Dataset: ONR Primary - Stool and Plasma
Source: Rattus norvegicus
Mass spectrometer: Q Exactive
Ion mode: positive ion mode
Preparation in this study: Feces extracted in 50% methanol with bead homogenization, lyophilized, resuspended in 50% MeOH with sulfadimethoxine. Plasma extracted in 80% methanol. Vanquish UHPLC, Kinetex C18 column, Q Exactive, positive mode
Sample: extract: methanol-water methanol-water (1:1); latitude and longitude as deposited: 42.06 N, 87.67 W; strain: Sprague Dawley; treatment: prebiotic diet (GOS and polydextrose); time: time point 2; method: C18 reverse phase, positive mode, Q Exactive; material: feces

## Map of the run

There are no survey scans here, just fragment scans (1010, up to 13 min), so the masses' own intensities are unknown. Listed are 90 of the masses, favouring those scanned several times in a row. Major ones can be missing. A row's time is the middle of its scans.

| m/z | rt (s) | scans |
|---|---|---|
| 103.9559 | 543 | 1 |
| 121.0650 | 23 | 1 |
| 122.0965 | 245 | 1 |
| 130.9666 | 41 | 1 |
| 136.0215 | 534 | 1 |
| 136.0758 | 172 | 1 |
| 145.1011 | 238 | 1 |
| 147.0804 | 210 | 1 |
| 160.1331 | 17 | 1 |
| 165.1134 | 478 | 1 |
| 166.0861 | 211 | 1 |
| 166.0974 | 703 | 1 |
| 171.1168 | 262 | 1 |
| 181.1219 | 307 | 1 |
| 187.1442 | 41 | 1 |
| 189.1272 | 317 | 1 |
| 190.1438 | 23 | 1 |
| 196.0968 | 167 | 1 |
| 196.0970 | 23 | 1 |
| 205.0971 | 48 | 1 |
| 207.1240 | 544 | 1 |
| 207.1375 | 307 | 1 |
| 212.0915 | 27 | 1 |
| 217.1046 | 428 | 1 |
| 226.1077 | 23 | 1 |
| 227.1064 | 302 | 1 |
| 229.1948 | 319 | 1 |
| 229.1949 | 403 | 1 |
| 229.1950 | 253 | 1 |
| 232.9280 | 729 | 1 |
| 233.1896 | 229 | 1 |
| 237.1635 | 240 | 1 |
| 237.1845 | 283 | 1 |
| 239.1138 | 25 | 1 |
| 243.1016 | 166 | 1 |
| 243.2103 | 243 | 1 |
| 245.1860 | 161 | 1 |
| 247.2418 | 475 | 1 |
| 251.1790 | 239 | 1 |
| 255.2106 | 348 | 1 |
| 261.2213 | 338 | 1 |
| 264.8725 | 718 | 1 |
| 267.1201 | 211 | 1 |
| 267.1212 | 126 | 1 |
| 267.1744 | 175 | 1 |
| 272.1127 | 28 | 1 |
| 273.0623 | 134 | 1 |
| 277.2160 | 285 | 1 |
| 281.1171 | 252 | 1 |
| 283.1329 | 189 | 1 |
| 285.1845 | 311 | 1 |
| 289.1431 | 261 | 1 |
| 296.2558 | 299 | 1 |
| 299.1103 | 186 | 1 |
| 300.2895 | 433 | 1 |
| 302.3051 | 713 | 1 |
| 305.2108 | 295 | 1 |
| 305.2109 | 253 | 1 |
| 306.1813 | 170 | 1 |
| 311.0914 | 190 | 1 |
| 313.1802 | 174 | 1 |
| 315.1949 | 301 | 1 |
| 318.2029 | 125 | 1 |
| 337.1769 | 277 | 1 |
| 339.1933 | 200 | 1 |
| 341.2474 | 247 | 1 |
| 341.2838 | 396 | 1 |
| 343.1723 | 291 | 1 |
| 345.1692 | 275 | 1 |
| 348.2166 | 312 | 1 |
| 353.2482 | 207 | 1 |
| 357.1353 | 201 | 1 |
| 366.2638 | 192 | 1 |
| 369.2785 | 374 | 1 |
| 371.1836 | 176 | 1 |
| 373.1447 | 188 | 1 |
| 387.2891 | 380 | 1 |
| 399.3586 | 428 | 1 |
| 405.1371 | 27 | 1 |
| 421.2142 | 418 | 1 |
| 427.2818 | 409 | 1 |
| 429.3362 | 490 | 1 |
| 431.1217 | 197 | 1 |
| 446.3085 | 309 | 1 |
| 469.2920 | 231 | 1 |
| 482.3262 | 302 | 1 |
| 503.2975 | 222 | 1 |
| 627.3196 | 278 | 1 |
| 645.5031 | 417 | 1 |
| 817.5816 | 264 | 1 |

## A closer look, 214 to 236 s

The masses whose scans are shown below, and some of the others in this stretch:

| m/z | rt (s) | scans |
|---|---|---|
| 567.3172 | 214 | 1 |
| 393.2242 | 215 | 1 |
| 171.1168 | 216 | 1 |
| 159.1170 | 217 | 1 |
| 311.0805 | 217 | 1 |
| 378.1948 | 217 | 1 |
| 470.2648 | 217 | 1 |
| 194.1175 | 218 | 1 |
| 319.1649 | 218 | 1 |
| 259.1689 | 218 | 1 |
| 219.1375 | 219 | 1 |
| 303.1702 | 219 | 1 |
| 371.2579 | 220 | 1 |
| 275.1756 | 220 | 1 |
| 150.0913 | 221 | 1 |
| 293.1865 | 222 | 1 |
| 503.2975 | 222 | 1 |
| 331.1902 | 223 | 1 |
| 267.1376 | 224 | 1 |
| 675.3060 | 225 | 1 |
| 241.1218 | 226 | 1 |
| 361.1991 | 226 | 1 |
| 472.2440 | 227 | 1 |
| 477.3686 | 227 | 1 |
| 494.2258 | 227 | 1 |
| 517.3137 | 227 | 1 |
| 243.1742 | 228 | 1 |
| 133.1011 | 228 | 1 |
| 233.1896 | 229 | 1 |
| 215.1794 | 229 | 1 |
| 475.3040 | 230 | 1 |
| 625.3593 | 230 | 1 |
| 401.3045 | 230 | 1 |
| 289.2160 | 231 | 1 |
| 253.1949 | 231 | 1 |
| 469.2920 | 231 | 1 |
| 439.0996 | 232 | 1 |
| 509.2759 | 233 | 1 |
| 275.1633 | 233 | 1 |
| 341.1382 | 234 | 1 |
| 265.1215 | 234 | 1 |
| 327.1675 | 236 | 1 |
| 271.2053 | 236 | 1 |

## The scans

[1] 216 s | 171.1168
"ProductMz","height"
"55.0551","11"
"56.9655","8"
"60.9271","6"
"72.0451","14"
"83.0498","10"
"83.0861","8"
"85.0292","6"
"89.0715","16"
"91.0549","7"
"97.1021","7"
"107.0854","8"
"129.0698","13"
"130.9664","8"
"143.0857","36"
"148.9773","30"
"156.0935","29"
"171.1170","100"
Ion formula C13H15+; adduct and structure open.
Peak assignments:
- 171.1170: C13H15+ (precursor)
- 156.0935: C12H12+•
- 143.0857: C11H11+ (C2H4 lost)
- 129.0698: C10H9+ (C3H6 lost)
- 107.0854: C8H11+ (C5H4 lost)
- 91.0549: C7H7+ (C6H8 lost)
- 83.0861: C6H11+ (C7H4 lost)
- 55.0551: C4H7+

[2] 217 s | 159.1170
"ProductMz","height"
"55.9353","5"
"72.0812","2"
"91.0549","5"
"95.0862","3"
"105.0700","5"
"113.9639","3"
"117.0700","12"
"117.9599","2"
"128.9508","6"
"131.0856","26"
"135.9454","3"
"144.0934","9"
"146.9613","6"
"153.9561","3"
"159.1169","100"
Ion formula C12H15+; adduct and structure open.
Possible structures for C12H16O [M+H-H2O]+ (probability):
- 4,6-dimethyl-1,2,3,4-tetrahydronaphthalen-1-ol, Cc1ccc2c(c1)C(C)CCC2O (9%)
- 1,6-dimethyl-3,4-dihydro-2H-naphthalen-1-ol, Cc1ccc2c(c1)CCCC2(C)O (9%)
- 4,5-dimethyl-1,2,3,4-tetrahydronaphthalen-1-ol, Cc1cccc2c1C(C)CCC2O (5%)
- 2,2,5-trimethyl-1,3-dihydroinden-1-ol, Cc1ccc2c(c1)CC(C)(C)C2O (3%)
- not listed (74%)
Peak assignments:
- 159.1169: C12H15+ (precursor)
- 144.0934: C11H12+•
- 131.0856: C10H11+ (C2H4 lost)
- 117.0700: C9H9+ (C3H6 lost)
- 105.0700: C8H9+ (C4H6 lost)
- 95.0862: C7H11+ (C5H4 lost)
- 91.0549: C7H7+ (C5H8 lost)

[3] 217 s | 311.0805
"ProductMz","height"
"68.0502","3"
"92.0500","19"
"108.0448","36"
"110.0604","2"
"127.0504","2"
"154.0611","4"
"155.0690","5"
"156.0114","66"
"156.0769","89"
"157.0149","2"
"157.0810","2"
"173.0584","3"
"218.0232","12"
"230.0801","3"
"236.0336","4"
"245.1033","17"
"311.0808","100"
Putatively Sulfadimethoxine (C12H14N4O4S, [M+H]+): c1(OC)nc(NS(=O)(=O)c2ccc(N)cc2)cc(OC)n1 Alternative with the same formula: Sulfadoxine (COc1ncnc(NS(=O)(=O)c2ccc(N)cc2)c1OC).
Peak assignments:
- 311.0808: C12H15N4O4S+ (precursor)
- 245.1033: C12H13N4O2+ (H2O2S lost)
- 218.0232: C6H8N3O4S+ (C6H7N lost)
- 156.0769: C6H10N3O2+
- 156.0114: C6H6NO2S+
- 154.0611: C6H8N3O2+
- 127.0504: C5H7N2O2+
- 110.0604: C6H8NO+
- 108.0448: C6H6NO+
- 92.0500: C6H6N+

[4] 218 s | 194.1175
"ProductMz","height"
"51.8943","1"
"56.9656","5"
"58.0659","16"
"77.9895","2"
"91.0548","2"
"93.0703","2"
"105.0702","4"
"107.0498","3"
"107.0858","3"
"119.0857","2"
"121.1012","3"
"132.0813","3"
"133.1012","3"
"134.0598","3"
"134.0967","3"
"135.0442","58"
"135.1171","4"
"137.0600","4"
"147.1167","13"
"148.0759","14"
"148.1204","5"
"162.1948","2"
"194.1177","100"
Ion formula C11H16NO2+; adduct and structure open.
Peak assignments:
- 194.1177: C11H16NO2+ (precursor)
- 148.0759: C9H10NO+ (C2H6O lost)
- 137.0600: C8H9O2+ (C3H7N lost)
- 135.1171: C10H15+ (CHNO2 lost)
- 135.0442: C8H7O2+ (C3H9N lost)
- 134.0967: C9H12N+ (C2H4O2 lost)
- 134.0598: C8H8NO+ (C3H8O lost)
- 133.1012: C10H13+ (CH3NO2 lost)
- 132.0813: C9H10N+ (C2H6O2 lost)
- 121.1012: C9H13+ (C2H3NO2 lost)
- 119.0857: C9H11+ (C2H5NO2 lost)
- 107.0858: C8H11+ (C3H5NO2 lost)
- 107.0498: C7H7O+ (C4H9NO lost)
- 105.0702: C8H9+ (C3H7NO2 lost)
- 58.0659: C3H8N+

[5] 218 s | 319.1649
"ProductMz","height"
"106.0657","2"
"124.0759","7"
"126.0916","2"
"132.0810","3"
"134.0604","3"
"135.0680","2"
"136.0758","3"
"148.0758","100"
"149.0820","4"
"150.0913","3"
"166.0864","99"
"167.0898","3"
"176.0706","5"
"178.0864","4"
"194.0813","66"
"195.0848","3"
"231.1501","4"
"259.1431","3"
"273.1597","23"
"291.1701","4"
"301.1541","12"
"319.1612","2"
C17H23N2O4+; most likely C17H22N2O4 as [M+H]+. No structure assigned.
Peak assignments:
- 291.1701: C16H23N2O3+ (CO lost)
- 273.1597: C16H21N2O2+ (CH2O2 lost)
- 231.1501: C14H19N2O+ (C3H4O3 lost)
- 194.0813: C10H12NO3+
- 176.0706: C10H10NO2+
- 166.0864: C9H12NO2+
- 148.0758: C9H10NO+
- 124.0759: C7H10NO+

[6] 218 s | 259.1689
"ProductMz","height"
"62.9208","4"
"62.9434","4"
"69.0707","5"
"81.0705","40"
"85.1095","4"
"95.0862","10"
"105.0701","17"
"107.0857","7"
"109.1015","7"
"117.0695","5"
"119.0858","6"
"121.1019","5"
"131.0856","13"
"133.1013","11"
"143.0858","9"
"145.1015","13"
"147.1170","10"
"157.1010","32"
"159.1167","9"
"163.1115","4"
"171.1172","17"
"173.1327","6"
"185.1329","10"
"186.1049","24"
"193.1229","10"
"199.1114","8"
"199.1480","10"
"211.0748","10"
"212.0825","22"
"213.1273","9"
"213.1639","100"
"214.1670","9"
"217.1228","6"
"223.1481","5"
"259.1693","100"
C17H23O2+; most likely C17H22O2 as [M+H]+. No structure assigned.
Possible structures for C17H22O2 [M+H]+ (probability):
- C=C1CCC2C(OC(=O)C23CC3C)C2C(=C)CCC12 (13%)
- C=C1CCC2C(=CCC)C(=O)OC2C2C(=C)CCC12 (4%)
- not listed (83%)
Peak assignments:
- 259.1693: C17H23O2+ (precursor)
- 223.1481: C17H19+ (2 H2O lost)
- 217.1228: C14H17O2+ (C3H6 lost)
- 213.1639: C16H21+ (CH2O2 lost)
- 213.1273: C15H17O+ (C2H6O lost)
- 199.1480: C15H19+ (C2H4O2 lost)
- 199.1114: C14H15O+ (C3H8O lost)
- 193.1229: C12H17O2+ (C5H6 lost)
- 186.1049: C13H14O+•
- 185.1329: C14H17+ (C3H6O2 lost)
- 173.1327: C13H17+ (C4H6O2 lost)
- 171.1172: C13H15+ (C4H8O2 lost)
- 163.1115: C11H15O+ (C6H8O lost)
- 159.1167: C12H15+
- 157.1010: C12H13+
- 147.1170: C11H15+
- 145.1015: C11H13+
- 143.0858: C11H11+
- 133.1013: C10H13+
- 131.0856: C10H11+
- 121.1019: C9H13+
- 119.0858: C9H11+
- 117.0695: C9H9+
- 109.1015: C8H13+
- 107.0857: C8H11+
- 105.0701: C8H9+
- 95.0862: C7H11+
- 81.0705: C6H9+
- 69.0707: C5H9+

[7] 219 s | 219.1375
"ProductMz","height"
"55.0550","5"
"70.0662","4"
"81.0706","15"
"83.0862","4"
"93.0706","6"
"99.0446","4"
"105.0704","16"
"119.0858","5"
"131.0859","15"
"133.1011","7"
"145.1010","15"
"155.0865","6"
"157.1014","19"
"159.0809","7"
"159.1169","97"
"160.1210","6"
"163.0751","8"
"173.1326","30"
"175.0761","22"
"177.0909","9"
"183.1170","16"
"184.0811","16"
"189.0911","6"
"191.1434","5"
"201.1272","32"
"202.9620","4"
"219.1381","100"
Ion formula C14H19O2+; adduct and structure open. This scan alone may not settle the call.
Peak assignments:
- 219.1381: C14H19O2+ (precursor)
- 201.1272: C14H17O+ (H2O lost)
- 191.1434: C13H19O+ (CO lost)
- 189.0911: C12H13O2+ (C2H6 lost)
- 183.1170: C14H15+ (2 H2O lost)
- 177.0909: C11H13O2+ (C3H6 lost)
- 175.0761: C11H11O2+ (C3H8 lost)
- 173.1326: C13H17+ (CH2O2 lost)
- 163.0751: C10H11O2+ (C4H8 lost)
- 159.1169: C12H15+ (C2H4O2 lost)
- 159.0809: C11H11O+ (C3H8O lost)
- 157.1014: C12H13+ (C2H6O2 lost)
- 155.0865: C12H11+
- 145.1010: C11H13+ (C3H6O2 lost)
- 133.1011: C10H13+ (C4H6O2 lost)
- 131.0859: C10H11+ (C4H8O2 lost)
- 119.0858: C9H11+
- 105.0704: C8H9+
- 99.0446: C5H7O2+
- 93.0706: C7H9+
- 83.0862: C6H11+
- 81.0706: C6H9+
- 55.0550: C4H7+

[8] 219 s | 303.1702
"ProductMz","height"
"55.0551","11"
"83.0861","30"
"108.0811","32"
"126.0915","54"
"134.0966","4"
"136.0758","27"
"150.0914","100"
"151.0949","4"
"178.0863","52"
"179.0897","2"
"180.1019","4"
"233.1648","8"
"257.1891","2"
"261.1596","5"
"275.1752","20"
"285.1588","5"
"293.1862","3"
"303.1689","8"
Ion formula C17H23N2O3+; adduct and structure open.
Peak assignments:
- 303.1689: C17H23N2O3+ (precursor)
- 275.1752: C16H23N2O2+ (CO lost)
- 261.1596: C15H21N2O2+ (C2H2O lost)
- 233.1648: C14H21N2O+ (C3H2O2 lost)
- 178.0863: C10H12NO2+
- 150.0914: C9H12NO+
- 136.0758: C8H10NO+
- 134.0966: C9H12N+
- 126.0915: C7H12NO+
- 108.0811: C7H10N+
- 83.0861: C6H11+
- 55.0551: C4H7+

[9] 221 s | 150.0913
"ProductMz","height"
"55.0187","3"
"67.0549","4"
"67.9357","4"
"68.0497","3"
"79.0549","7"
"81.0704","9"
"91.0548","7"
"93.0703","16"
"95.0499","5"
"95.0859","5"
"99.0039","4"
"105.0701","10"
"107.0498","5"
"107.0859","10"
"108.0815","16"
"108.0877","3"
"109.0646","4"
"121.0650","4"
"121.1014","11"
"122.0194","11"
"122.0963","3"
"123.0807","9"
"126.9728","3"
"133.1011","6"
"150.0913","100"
Ion formula C9H12NO+; adduct and structure open.
Peak assignments:
- 150.0913: C9H12NO+ (precursor)
- 123.0807: C8H11O+ (HCN lost)
- 122.0963: C8H12N+ (CO lost)
- 121.0650: C8H9O+ (CH3N lost)
- 109.0646: C7H9O+ (C2H3N lost)
- 108.0815: C7H10N+ (C2H2O lost)
- 107.0859: C8H11+ (HNCO lost)
- 107.0498: C7H7O+ (C2H5N lost)
- 105.0701: C8H9+ (CH3NO lost)
- 95.0859: C7H11+ (C2HNO lost)
- 95.0499: C6H7O+ (C3H5N lost)
- 93.0703: C7H9+ (C2H3NO lost)
- 91.0548: C7H7+ (C2H5NO lost)
- 81.0704: C6H9+ (C3H3NO lost)
- 79.0549: C6H7+ (C3H5NO lost)
- 68.0497: C4H6N+ (C5H6O lost)
- 67.0549: C5H7+ (C4H5NO lost)
- 55.0187: C3H3O+ (C6H9N lost)

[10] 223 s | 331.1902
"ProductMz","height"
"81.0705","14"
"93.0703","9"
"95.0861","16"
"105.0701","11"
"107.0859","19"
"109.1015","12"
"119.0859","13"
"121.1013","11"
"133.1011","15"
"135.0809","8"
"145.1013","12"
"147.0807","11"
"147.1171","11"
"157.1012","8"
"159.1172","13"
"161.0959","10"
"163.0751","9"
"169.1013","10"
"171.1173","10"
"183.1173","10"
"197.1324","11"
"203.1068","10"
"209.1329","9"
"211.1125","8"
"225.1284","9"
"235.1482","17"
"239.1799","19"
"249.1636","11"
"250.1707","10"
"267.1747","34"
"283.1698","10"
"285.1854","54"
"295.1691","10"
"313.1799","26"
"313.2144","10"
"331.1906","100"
Ion formula C20H27O4+; adduct and structure open.
Peak assignments:
- 331.1906: C20H27O4+ (precursor)
- 313.1799: C20H25O3+ (H2O lost)
- 295.1691: C20H23O2+ (2 H2O lost)
- 285.1854: C19H25O2+ (CH2O2 lost)
- 283.1698: C19H23O2+ (CH4O2 lost)
- 267.1747: C19H23O+ (CH2O2 + H2O lost)
- 249.1636: C19H21+
- 239.1799: C18H23+ (C2H4O4 lost)
- 235.1482: C18H19+
- 225.1284: C16H17O+
- 211.1125: C15H15O+
- 209.1329: C16H17+
- 203.1068: C13H15O2+
- 197.1324: C15H17+
- 183.1173: C14H15+
- 171.1173: C13H15+
- 169.1013: C13H13+
- 163.0751: C10H11O2+
- 161.0959: C11H13O+
- 159.1172: C12H15+
- 157.1012: C12H13+
- 147.1171: C11H15+
- 147.0807: C10H11O+
- 145.1013: C11H13+
- 135.0809: C9H11O+
- 133.1011: C10H13+
- 121.1013: C9H13+
- 119.0859: C9H11+
- 109.1015: C8H13+
- 107.0859: C8H11+
- 105.0701: C8H9+
- 95.0861: C7H11+
- 93.0703: C7H9+
- 81.0705: C6H9+

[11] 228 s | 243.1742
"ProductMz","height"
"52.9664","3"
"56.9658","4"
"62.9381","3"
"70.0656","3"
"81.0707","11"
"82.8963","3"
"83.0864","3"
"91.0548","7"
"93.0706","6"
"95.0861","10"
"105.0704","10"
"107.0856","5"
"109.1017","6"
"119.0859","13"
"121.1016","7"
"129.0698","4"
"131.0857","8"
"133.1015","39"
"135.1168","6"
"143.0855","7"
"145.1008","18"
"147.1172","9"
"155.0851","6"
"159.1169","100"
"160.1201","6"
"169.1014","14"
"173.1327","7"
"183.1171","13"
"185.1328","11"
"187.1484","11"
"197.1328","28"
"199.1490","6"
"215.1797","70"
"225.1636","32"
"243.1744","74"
Ion formula C17H23O+; adduct and structure open.
Peak assignments:
- 243.1744: C17H23O+ (precursor)
- 225.1636: C17H21+ (H2O lost)
- 215.1797: C16H23+ (CO lost)
- 199.1490: C15H19+ (C2H4O lost)
- 197.1328: C15H17+ (C2H6O lost)
- 187.1484: C14H19+ (C3H4O lost)
- 185.1328: C14H17+ (C3H6O lost)
- 183.1171: C14H15+ (C3H8O lost)
- 173.1327: C13H17+ (C4H6O lost)
- 169.1014: C13H13+ (C4H10O lost)
- 159.1169: C12H15+ (C5H8O lost)
- 155.0851: C12H11+ (C5H12O lost)
- 147.1172: C11H15+ (C6H8O lost)
- 145.1008: C11H13+ (C6H10O lost)
- 143.0855: C11H11+
- 135.1168: C10H15+
- 133.1015: C10H13+
- 131.0857: C10H11+
- 129.0698: C10H9+
- 121.1016: C9H13+
- 119.0859: C9H11+
- 109.1017: C8H13+
- 107.0856: C8H11+
- 105.0704: C8H9+
- 95.0861: C7H11+
- 93.0706: C7H9+
- 91.0548: C7H7+
- 81.0707: C6H9+

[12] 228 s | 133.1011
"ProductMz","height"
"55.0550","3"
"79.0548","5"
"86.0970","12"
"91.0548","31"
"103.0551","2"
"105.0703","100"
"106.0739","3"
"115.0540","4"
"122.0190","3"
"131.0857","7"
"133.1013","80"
Formula only (level 4): ion C10H13+; adduct uncertain.
Peak assignments:
- 133.1013: C10H13+ (precursor)
- 105.0703: C8H9+ (C2H4 lost)
- 91.0548: C7H7+ (C3H6 lost)
- 79.0548: C6H7+ (C4H6 lost)

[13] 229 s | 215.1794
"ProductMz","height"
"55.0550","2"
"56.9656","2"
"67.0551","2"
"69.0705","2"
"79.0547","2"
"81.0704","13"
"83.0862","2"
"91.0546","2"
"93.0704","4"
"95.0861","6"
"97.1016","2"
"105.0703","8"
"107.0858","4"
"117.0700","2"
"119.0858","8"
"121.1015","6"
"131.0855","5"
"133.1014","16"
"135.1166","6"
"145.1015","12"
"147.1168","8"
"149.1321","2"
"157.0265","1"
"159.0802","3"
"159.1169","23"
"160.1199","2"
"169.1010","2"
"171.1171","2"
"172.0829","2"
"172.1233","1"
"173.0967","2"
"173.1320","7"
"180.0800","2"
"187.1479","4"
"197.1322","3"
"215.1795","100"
Ion formula C16H23+; adduct and structure open.
Peak assignments:
- 215.1795: C16H23+ (precursor)
- 187.1479: C14H19+ (C2H4 lost)
- 173.1320: C13H17+ (C3H6 lost)
- 171.1171: C13H15+ (C3H8 lost)
- 159.1169: C12H15+ (C4H8 lost)
- 149.1321: C11H17+ (C5H6 lost)
- 147.1168: C11H15+ (C5H8 lost)
- 145.1015: C11H13+ (C5H10 lost)
- 135.1166: C10H15+ (C6H8 lost)
- 133.1014: C10H13+ (C6H10 lost)
- 131.0855: C10H11+ (C6H12 lost)
- 121.1015: C9H13+ (C7H10 lost)
- 119.0858: C9H11+ (C7H12 lost)
- 117.0700: C9H9+ (C7H14 lost)
- 107.0858: C8H11+
- 105.0703: C8H9+
- 97.1016: C7H13+
- 95.0861: C7H11+
- 93.0704: C7H9+
- 91.0546: C7H7+
- 83.0862: C6H11+
- 81.0704: C6H9+
- 79.0547: C6H7+
- 69.0705: C5H9+
- 67.0551: C5H7+
- 55.0550: C4H7+

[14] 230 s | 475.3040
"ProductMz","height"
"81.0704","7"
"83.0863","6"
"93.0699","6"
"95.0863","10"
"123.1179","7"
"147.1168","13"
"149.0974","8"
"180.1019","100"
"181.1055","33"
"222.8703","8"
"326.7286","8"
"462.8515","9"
Tentative composition C28H43O6+. This scan alone may not settle the call.

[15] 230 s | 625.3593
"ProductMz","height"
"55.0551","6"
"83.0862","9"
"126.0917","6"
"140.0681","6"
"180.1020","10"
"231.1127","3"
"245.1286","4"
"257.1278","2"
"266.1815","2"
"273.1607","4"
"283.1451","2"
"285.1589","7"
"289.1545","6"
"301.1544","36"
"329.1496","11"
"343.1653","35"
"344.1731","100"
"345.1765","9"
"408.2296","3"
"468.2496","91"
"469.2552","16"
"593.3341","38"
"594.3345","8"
C34H49N4O7+; most likely C34H48N4O7 as [M+H]+. No structure assigned.
Peak assignments:
- 593.3341: C33H45N4O6+ (CH4O lost)
- 468.2496: C26H34N3O5+
- 344.1731: C19H24N2O4+•
- 343.1653: C19H23N2O4+
- 329.1496: C18H21N2O4+
- 301.1544: C17H21N2O3+
- 289.1545: C16H21N2O3+
- 245.1286: C14H17N2O2+
- 180.1020: C10H14NO2+
- 126.0917: C7H12NO+
- 83.0862: C6H11+
- 55.0551: C4H7+

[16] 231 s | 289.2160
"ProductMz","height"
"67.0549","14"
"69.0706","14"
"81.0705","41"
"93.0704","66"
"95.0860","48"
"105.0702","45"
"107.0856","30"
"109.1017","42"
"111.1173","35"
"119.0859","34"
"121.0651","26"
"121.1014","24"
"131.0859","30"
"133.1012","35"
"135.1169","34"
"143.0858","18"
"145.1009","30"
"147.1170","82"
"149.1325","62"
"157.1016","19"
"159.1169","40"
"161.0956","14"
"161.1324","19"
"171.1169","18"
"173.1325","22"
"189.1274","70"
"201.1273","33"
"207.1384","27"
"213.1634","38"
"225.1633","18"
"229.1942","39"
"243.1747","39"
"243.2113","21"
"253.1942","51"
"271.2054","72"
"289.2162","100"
Ion formula C19H29O2+; adduct and structure open.
Peak assignments:
- 289.2162: C19H29O2+ (precursor)
- 271.2054: C19H27O+ (H2O lost)
- 243.2113: C18H27+ (CH2O2 lost)
- 243.1747: C17H23O+ (C2H6O lost)
- 225.1633: C17H21+
- 213.1634: C16H21+ (C3H8O2 lost)
- 207.1384: C13H19O2+ (C6H10 lost)
- 201.1273: C14H17O+ (C5H12O lost)
- 189.1274: C13H17O+
- 173.1325: C13H17+
- 171.1169: C13H15+
- 161.1324: C12H17+
- 161.0956: C11H13O+
- 159.1169: C12H15+
- 157.1016: C12H13+
- 149.1325: C11H17+
- 147.1170: C11H15+
- 145.1009: C11H13+
- 143.0858: C11H11+
- 135.1169: C10H15+
- 133.1012: C10H13+
- 131.0859: C10H11+
- 121.1014: C9H13+
- 121.0651: C8H9O+
- 119.0859: C9H11+
- 111.1173: C8H15+
- 109.1017: C8H13+
- 107.0856: C8H11+
- 105.0702: C8H9+
- 95.0860: C7H11+
- 93.0704: C7H9+
- 81.0705: C6H9+
- 69.0706: C5H9+
- 67.0549: C5H7+

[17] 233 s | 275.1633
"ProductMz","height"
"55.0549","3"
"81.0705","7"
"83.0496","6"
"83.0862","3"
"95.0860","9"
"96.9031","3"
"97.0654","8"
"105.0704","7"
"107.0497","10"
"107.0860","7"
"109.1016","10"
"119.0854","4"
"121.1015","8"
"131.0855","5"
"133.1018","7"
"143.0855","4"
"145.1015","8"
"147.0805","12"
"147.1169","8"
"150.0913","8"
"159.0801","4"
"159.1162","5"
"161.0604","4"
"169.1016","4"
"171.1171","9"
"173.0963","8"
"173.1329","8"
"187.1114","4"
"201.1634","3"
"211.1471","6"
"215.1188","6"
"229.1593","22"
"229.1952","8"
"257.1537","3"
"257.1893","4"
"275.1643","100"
[M+H]+ of C17H22O3; a weak lead is Podocarpic acid, CC1(C(=O)O)CCCC2(C)c3cc(O)ccc3CCC12 or something close to it.
Possible structures for C17H22O3 [M+H]+ (probability):
- Podocarpic acid, CC1(C(=O)O)CCCC2(C)c3cc(O)ccc3CCC12 (32%)
- 13-Hydroxy-8,11,13-podocarpatrien-18-oic acid, CC1(C(=O)O)CCCC2(C)c3ccc(O)cc3CCC12 (16%)
- not listed (52%)
Peak assignments:
- 275.1643: C17H23O3+ (precursor)
- 257.1537: C17H21O2+ (H2O lost)
- 229.1593: C16H21O+ (CH2O2 lost)
- 201.1634: C15H21+ (C2H2O3 lost)
- 187.1114: C13H15O+ (C4H8O2 lost)
- 173.1329: C13H17+
- 173.0963: C12H13O+
- 171.1171: C13H15+
- 169.1016: C13H13+
- 161.0604: C10H9O2+
- 159.1162: C12H15+
- 159.0801: C11H11O+
- 147.1169: C11H15+
- 147.0805: C10H11O+
- 145.1015: C11H13+
- 143.0855: C11H11+
- 133.1018: C10H13+
- 131.0855: C10H11+
- 121.1015: C9H13+
- 119.0854: C9H11+
- 109.1016: C8H13+
- 107.0860: C8H11+
- 107.0497: C7H7O+
- 105.0704: C8H9+
- 97.0654: C6H9O+
- 95.0860: C7H11+
- 83.0862: C6H11+
- 83.0496: C5H7O+
- 81.0705: C6H9+
- 55.0549: C4H7+

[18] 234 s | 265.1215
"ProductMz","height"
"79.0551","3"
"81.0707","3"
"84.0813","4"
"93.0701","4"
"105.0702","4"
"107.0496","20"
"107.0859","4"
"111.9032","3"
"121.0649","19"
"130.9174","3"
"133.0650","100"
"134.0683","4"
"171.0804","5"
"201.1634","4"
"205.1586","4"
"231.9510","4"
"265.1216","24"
Tentative composition C18H17O2+. This scan alone may not settle the call.
Peak assignments:
- 265.1216: C18H17O2+ (precursor)
- 171.0804: C12H11O+ (C6H6O lost)
- 133.0650: C9H9O+
- 121.0649: C8H9O+
- 107.0496: C7H7O+
- 93.0701: C7H9+

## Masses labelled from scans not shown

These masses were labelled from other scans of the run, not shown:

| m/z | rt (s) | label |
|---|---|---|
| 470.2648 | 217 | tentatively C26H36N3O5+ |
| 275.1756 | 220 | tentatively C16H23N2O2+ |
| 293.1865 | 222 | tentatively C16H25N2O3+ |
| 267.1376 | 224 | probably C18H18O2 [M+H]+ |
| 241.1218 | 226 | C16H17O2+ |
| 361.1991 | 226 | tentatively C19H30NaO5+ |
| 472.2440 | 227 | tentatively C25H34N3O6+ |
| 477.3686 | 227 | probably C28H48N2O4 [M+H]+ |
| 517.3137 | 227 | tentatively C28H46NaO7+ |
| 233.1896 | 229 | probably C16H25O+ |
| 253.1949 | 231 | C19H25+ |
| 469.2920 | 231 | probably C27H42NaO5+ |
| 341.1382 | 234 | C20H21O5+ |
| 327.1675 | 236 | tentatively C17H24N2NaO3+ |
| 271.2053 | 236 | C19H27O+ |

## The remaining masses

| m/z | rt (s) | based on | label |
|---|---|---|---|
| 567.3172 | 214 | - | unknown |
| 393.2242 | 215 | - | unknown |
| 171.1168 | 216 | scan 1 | C13H15+ |
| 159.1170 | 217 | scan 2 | C12H15+ |
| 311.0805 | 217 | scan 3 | putatively Sulfadimethoxine or an isomer, C12H14N4O4S [M+H]+, often an added standard |
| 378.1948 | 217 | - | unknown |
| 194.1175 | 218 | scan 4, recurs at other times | C11H16NO2+ (perhaps background, or a peak's tail) |
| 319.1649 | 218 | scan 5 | probably C17H22N2O4 [M+H]+ |
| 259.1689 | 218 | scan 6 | probably C17H22O2 [M+H]+ |
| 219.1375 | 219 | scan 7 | probably C14H19O2+ |
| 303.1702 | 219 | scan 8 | C17H23N2O3+ |
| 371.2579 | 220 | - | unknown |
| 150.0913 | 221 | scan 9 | C9H12NO+ |
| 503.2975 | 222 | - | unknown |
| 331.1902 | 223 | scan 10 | C20H27O4+ |
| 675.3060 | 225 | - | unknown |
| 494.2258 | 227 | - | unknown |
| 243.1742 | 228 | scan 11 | C17H23O+ |
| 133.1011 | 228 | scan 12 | C10H13+ |
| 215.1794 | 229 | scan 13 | C16H23+ |
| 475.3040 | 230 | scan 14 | tentatively C28H43O6+ |
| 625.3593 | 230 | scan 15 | probably C34H48N4O7 [M+H]+ |
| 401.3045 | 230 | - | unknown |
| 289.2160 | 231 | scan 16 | C19H29O2+ |
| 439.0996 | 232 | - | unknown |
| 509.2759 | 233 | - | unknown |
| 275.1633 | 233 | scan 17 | tentatively Podocarpic acid or an isomer, C17H22O3 [M+H]+ |
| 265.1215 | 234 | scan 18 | tentatively C18H17O2+ |